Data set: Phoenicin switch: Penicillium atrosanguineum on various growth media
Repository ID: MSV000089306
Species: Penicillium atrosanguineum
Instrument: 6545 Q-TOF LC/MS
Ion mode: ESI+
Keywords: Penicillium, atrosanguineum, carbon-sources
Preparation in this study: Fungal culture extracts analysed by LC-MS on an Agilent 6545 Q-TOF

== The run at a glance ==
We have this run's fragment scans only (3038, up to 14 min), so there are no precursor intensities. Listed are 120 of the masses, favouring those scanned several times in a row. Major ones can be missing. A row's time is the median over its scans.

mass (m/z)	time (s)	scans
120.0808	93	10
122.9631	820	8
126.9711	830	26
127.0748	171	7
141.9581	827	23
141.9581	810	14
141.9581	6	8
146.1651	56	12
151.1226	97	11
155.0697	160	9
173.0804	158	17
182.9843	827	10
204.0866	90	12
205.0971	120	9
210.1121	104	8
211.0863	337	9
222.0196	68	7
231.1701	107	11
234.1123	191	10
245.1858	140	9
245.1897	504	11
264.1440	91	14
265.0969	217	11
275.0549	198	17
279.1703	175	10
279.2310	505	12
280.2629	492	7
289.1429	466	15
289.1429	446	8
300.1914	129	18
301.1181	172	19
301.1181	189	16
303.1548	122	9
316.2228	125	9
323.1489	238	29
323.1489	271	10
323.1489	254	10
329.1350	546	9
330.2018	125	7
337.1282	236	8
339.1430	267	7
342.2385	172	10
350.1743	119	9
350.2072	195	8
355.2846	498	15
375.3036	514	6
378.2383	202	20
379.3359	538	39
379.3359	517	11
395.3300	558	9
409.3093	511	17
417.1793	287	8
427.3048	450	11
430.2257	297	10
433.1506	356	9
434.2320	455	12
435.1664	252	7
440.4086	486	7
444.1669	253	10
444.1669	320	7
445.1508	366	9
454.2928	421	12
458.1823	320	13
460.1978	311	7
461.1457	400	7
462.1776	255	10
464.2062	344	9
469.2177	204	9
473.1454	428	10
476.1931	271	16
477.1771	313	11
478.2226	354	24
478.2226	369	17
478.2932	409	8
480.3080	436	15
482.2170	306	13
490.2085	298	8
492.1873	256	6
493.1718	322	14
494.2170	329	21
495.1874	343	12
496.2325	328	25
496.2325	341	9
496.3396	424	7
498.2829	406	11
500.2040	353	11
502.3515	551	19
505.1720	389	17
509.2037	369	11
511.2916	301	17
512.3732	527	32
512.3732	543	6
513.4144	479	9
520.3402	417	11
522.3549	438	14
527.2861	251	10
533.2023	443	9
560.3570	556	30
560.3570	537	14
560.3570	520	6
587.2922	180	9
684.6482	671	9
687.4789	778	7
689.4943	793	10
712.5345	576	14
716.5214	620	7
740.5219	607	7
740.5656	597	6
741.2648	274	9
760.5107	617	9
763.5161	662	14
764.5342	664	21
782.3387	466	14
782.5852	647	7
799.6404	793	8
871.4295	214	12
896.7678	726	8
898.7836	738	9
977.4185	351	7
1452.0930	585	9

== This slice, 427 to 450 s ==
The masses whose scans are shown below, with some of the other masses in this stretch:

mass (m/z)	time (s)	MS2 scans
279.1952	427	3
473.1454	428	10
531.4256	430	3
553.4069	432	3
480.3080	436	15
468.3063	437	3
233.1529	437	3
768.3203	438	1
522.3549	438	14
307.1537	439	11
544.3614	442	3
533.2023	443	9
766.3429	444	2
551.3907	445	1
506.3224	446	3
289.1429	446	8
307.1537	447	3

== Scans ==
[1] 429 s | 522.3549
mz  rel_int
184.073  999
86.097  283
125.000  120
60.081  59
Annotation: Ion formula C26H53NO7P+; adduct and structure open. Likely class: Glycerophospholipids.
Fragment ions:
60.081 C3H10N+
86.097 C5H12N+
125.000 C2H6O4P+
184.073 C5H15NO4P+

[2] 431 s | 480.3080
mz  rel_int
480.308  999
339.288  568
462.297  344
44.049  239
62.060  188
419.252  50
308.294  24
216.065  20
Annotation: Lipid: LPE 18:1 (C23H46NO7P, [M+H]+).
Fragment ions:
44.049 C2H6N+
62.060 C2H8NO+
308.294 C20H38NO+
339.288 C21H39O3+
462.297 C23H45NO6P+ (loss of H2O)
480.308 precursor

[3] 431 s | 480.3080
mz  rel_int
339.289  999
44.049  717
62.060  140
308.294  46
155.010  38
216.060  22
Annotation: Level 3: LPE 18:1 | C23H46NO7P | [M+H]+.
Fragment ions:
44.049 C2H6N+
62.060 C2H8NO+
308.294 C20H38NO+
339.289 C21H39O3+

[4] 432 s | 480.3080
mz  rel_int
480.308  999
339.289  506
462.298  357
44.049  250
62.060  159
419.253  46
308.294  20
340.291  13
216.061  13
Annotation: Level 3: LPE 18:1 | C23H46NO7P | [M+H]+.
Fragment ions:
44.049 C2H6N+
62.060 C2H8NO+
339.289 C21H39O3+
462.298 C23H45NO6P+ (loss of H2O)
480.308 precursor

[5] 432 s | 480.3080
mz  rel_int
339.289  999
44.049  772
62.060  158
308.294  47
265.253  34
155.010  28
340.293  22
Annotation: Lipid: LPE 18:1 (C23H46NO7P, [M+H]+). Double-bond position and branching are not determined.
Fragment ions:
44.049 C2H6N+
62.060 C2H8NO+
308.294 C20H38NO+
339.289 C21H39O3+

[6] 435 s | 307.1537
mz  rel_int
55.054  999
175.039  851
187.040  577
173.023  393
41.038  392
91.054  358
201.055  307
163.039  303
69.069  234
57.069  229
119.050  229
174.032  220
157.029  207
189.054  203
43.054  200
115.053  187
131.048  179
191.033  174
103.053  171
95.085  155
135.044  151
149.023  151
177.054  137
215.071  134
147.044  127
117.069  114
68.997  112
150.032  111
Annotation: C17H23O5+; most likely C17H22O5 as [M+H]+. No structure assigned.
Fragment ions:
41.038 C3H5+
43.054 C3H7+
55.054 C4H7+
57.069 C4H9+
68.997 C3HO2+
69.069 C5H9+
91.054 C7H7+
95.085 C7H11+
103.053 C8H7+
115.053 C9H7+
117.069 C9H9+
119.050 C8H7O+
131.048 C9H7O+
135.044 C8H7O2+
147.044 C9H7O2+
149.023 C8H5O3+
150.032 C8H6O3+•
163.039 C9H7O3+
174.032 C10H6O3+•
175.039 C10H7O3+
177.054 C10H9O3+
189.054 C11H9O3+
191.033 C10H7O4+
Ranked candidates for C17H22O5 [M+H]+:
CCCCCCCC1CC2=CC(=O)C(C(=O)O)=C(O)C2=CO1 15%
something else 85%

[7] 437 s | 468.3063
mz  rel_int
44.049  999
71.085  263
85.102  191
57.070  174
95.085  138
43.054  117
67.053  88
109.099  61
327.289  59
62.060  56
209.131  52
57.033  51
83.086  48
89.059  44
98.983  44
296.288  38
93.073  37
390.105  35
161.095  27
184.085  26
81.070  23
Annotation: Ion formula C22H47NO7P+; adduct and structure open. Likely class: Glycerophospholipids. A better scan would help confirm this.
Fragment ions:
43.054 C3H7+
44.049 C2H6N+
57.033 C3H5O+
57.070 C4H9+
62.060 C2H8NO+
67.053 C5H7+
71.085 C5H11+
83.086 C6H11+
85.102 C6H13+
89.059 C4H9O2+
95.085 C7H11+
327.289 C20H39O3+

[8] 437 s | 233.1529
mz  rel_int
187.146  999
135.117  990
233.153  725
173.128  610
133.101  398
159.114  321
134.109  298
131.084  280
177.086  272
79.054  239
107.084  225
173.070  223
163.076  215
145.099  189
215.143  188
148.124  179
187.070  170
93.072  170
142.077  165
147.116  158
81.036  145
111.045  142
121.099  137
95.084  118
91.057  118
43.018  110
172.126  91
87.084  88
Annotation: Ion formula probably C15H21O2+.

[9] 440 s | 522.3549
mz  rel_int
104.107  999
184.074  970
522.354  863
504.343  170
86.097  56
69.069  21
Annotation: [M+H]+ of LPC 18:1, C26H52NO7P (rule-based lipid annotation). The chain is known only by its carbons and double bonds.
Fragment ions:
86.097 C5H12N+
104.107 C5H14NO+
184.074 C5H15NO4P+
522.354 precursor

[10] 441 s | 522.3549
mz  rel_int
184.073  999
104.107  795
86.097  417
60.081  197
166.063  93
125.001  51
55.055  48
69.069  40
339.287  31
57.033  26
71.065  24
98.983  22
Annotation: lysophosphatidylcholine; LPC 18:1; C26H52NO7P; [M+H]+.
Fragment ions:
55.055 C4H7+
60.081 C3H10N+
86.097 C5H12N+
104.107 C5H14NO+
166.063 C5H13NO3P+
184.073 C5H15NO4P+

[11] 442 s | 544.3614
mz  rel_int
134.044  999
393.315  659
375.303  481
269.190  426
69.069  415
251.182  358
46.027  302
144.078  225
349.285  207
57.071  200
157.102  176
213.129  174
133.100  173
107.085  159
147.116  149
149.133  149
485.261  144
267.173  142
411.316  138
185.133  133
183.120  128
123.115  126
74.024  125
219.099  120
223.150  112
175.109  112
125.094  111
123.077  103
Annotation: Ion formula probably C32H50NO6+. A better scan would help confirm this.
Fragment ions:
57.071 C4H9+
69.069 C5H9+
74.024 C2H4NO2+
107.085 C8H11+
133.100 C10H13+
134.044 C4H8NO4+
147.116 C11H15+
149.133 C11H17+
157.102 C12H13+
185.133 C14H17+
269.190 C19H25O+
375.303 C28H39+
393.315 C28H41O+

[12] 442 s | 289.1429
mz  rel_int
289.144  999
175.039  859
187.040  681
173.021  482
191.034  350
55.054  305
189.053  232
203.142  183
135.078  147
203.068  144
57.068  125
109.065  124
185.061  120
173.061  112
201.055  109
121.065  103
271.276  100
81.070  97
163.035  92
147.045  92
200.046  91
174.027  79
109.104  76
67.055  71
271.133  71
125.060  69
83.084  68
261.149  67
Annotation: Ion formula C17H21O4+; adduct and structure open.
Fragment ions:
55.054 C4H7+
81.070 C6H9+
109.065 C7H9O+
121.065 C8H9O+
125.060 C7H9O2+
147.045 C9H7O2+
175.039 C10H7O3+
187.040 C11H7O3+
191.034 C10H7O4+ (loss of C7H14)
201.055 C12H9O3+ (loss of C5H12O)
203.142 C14H19O+ (loss of C3H2O3)
261.149 C16H21O3+ (loss of CO)
271.133 C17H19O3+ (loss of H2O)
289.144 precursor

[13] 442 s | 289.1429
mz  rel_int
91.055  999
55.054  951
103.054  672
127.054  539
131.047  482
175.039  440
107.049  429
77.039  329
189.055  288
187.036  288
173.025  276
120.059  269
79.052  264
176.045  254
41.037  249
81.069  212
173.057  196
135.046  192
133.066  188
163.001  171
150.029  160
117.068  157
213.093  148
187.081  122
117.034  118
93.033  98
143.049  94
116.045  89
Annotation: Ion formula C17H21O4+; adduct and structure open.
Fragment ions:
55.054 C4H7+
77.039 C6H5+
81.069 C6H9+
91.055 C7H7+
93.033 C6H5O+
103.054 C8H7+
107.049 C7H7O+
117.034 C8H5O+
127.054 C10H7+
143.049 C10H7O+
175.039 C10H7O3+
189.055 C11H9O3+

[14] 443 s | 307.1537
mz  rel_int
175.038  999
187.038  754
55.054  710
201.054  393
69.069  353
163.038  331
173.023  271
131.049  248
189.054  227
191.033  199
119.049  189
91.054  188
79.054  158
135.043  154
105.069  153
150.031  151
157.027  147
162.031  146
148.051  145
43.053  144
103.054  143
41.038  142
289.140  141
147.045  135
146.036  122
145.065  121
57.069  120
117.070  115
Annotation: C17H23O5+; most likely C17H22O5 as [M+H]+. No structure assigned.
Fragment ions:
41.038 C3H5+
55.054 C4H7+
57.069 C4H9+
69.069 C5H9+
79.054 C6H7+
91.054 C7H7+
103.054 C8H7+
105.069 C8H9+
117.070 C9H9+
119.049 C8H7O+
131.049 C9H7O+
135.043 C8H7O2+
145.065 C10H9O+
146.036 C9H6O2+•
147.045 C9H7O2+
148.051 C9H8O2+•
150.031 C8H6O3+•
162.031 C9H6O3+•
163.038 C9H7O3+
175.038 C10H7O3+
189.054 C11H9O3+
Ranked candidates for C17H22O5 [M+H]+:
CCCCCCCC1CC2=CC(=O)C(C(=O)O)=C(O)C2=CO1 15%
something else 85%

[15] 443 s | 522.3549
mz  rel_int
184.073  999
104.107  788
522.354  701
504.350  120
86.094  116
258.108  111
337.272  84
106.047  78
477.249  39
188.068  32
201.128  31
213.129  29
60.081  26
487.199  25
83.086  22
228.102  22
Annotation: LPC 18:1, C26H52NO7P, [M+H]+; lysophosphatidylcholine by its class-specific fragments. The chain is known only by its carbons and double bonds.
Fragment ions:
104.107 C5H14NO+
184.073 C5H15NO4P+
522.354 precursor

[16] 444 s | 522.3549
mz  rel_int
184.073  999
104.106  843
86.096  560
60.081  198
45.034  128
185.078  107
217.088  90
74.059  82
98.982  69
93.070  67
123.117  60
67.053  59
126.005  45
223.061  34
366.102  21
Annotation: Fragments are those of a lysophosphatidylcholine. Mass fits LPC 18:1, C26H52NO7P, as [M+H]+. The chain is known only by its carbons and double bonds.
Fragment ions:
45.034 C2H5O+
60.081 C3H10N+
86.096 C5H12N+
93.070 C7H9+
104.106 C5H14NO+
123.117 C9H15+
184.073 C5H15NO4P+

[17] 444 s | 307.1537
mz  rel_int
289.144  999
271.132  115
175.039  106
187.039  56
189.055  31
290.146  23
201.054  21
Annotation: Ion formula C17H23O5+; adduct and structure open.
Fragment ions:
175.039 C10H7O3+
271.132 C17H19O3+ (loss of 2 H2O)
289.144 C17H21O4+ (loss of H2O)

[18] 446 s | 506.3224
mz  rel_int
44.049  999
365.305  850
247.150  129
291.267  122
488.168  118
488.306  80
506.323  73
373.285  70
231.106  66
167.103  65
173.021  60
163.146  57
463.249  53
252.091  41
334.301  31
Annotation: LPE 20:2, C25H48NO7P, [M+H]+; lysophosphatidylethanolamine by its class-specific fragments.
Fragment ions:
44.049 C2H6N+
173.021 C3H10O6P+
291.267 C20H35O+
365.305 C23H41O3+
373.285 C21H42O3P+
506.323 precursor

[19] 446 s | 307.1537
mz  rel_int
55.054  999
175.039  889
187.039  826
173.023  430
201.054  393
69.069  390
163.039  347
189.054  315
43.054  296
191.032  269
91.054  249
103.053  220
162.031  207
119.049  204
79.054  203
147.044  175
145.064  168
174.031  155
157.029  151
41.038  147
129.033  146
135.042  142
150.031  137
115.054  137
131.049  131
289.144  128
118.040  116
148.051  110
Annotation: C17H23O5+; most likely C17H22O5 as [M+H]+. No structure assigned.
Fragment ions:
41.038 C3H5+
43.054 C3H7+
55.054 C4H7+
69.069 C5H9+
79.054 C6H7+
91.054 C7H7+
103.053 C8H7+
115.054 C9H7+
119.049 C8H7O+
129.033 C9H5O+
131.049 C9H7O+
145.064 C10H9O+
147.044 C9H7O2+
148.051 C9H8O2+•
150.031 C8H6O3+•
162.031 C9H6O3+•
163.039 C9H7O3+
174.031 C10H6O3+•
175.039 C10H7O3+
189.054 C11H9O3+
289.144 C17H21O4+ (loss of H2O)
Ranked candidates for C17H22O5 [M+H]+:
CCCCCCCC1CC2=CC(=O)C(C(=O)O)=C(O)C2=CO1 15%
something else 85%

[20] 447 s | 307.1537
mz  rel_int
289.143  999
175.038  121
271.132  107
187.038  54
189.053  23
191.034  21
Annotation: Ion formula C17H23O5+; adduct and structure open.
Fragment ions:
175.038 C10H7O3+
271.132 C17H19O3+ (loss of 2 H2O)
289.143 C17H21O4+ (loss of H2O)

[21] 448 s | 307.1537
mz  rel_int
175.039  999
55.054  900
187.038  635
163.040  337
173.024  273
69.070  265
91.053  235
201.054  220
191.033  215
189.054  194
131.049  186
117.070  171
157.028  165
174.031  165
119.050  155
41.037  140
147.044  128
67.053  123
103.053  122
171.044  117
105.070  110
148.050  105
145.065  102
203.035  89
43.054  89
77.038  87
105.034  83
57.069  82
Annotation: C17H23O5+; most likely C17H22O5 as [M+H]+. No structure assigned.
Fragment ions:
43.054 C3H7+
55.054 C4H7+
57.069 C4H9+
69.070 C5H9+
77.038 C6H5+
91.053 C7H7+
103.053 C8H7+
105.034 C7H5O+
105.070 C8H9+
117.070 C9H9+
119.050 C8H7O+
131.049 C9H7O+
145.065 C10H9O+
147.044 C9H7O2+
163.040 C9H7O3+
174.031 C10H6O3+•
175.039 C10H7O3+
189.054 C11H9O3+
191.033 C10H7O4+
Ranked candidates for C17H22O5 [M+H]+:
CCCCCCCC1CC2=CC(=O)C(C(=O)O)=C(O)C2=CO1 15%
something else 85%

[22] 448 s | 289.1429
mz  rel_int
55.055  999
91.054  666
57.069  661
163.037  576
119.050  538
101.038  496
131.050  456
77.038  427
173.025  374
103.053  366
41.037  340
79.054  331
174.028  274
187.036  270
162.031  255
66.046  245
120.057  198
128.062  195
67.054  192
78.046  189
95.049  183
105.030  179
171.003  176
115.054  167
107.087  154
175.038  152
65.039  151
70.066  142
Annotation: Fragments with one fitting formula: 115.054 C9H7+, 101.038 C8H5+, 95.049 C6H7O+, 79.054 C6H7+, 77.038 C6H5+, 67.054 C5H7+, 65.039 C5H5+, 55.055 C4H7+. Formula: undetermined. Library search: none.

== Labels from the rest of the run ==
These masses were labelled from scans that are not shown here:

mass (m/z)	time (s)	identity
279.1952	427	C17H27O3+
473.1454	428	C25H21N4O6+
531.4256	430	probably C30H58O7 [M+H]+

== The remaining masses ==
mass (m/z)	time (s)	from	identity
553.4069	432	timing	probably [M+Na]+ of the molecule that gives 531.4256 (C30H58O7)
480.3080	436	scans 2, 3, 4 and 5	LPE 18:1, C23H46NO7P [M+H]+
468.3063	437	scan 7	probably C22H47NO7P+
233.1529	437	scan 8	tentatively C15H21O2+
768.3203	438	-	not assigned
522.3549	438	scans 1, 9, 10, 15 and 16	LPC 18:1, C26H52NO7P [M+H]+
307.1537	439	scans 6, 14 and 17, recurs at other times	probably C17H22O5 [M+H]+ (perhaps background, or a peak's tail)
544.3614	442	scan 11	tentatively C32H50NO6+
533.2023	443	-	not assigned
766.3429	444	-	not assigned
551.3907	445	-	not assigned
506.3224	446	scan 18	LPE 20:2, C25H48NO7P [M+H]+
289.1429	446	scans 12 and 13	C17H21O4+
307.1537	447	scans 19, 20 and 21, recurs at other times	probably C17H22O5 [M+H]+ (perhaps background, or a peak's tail)

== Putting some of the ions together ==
- At 430 s, 2 masses probably come from one molecule, C30H58O7: 531.4256 [M+H]+ and 553.4069 [M+Na]+.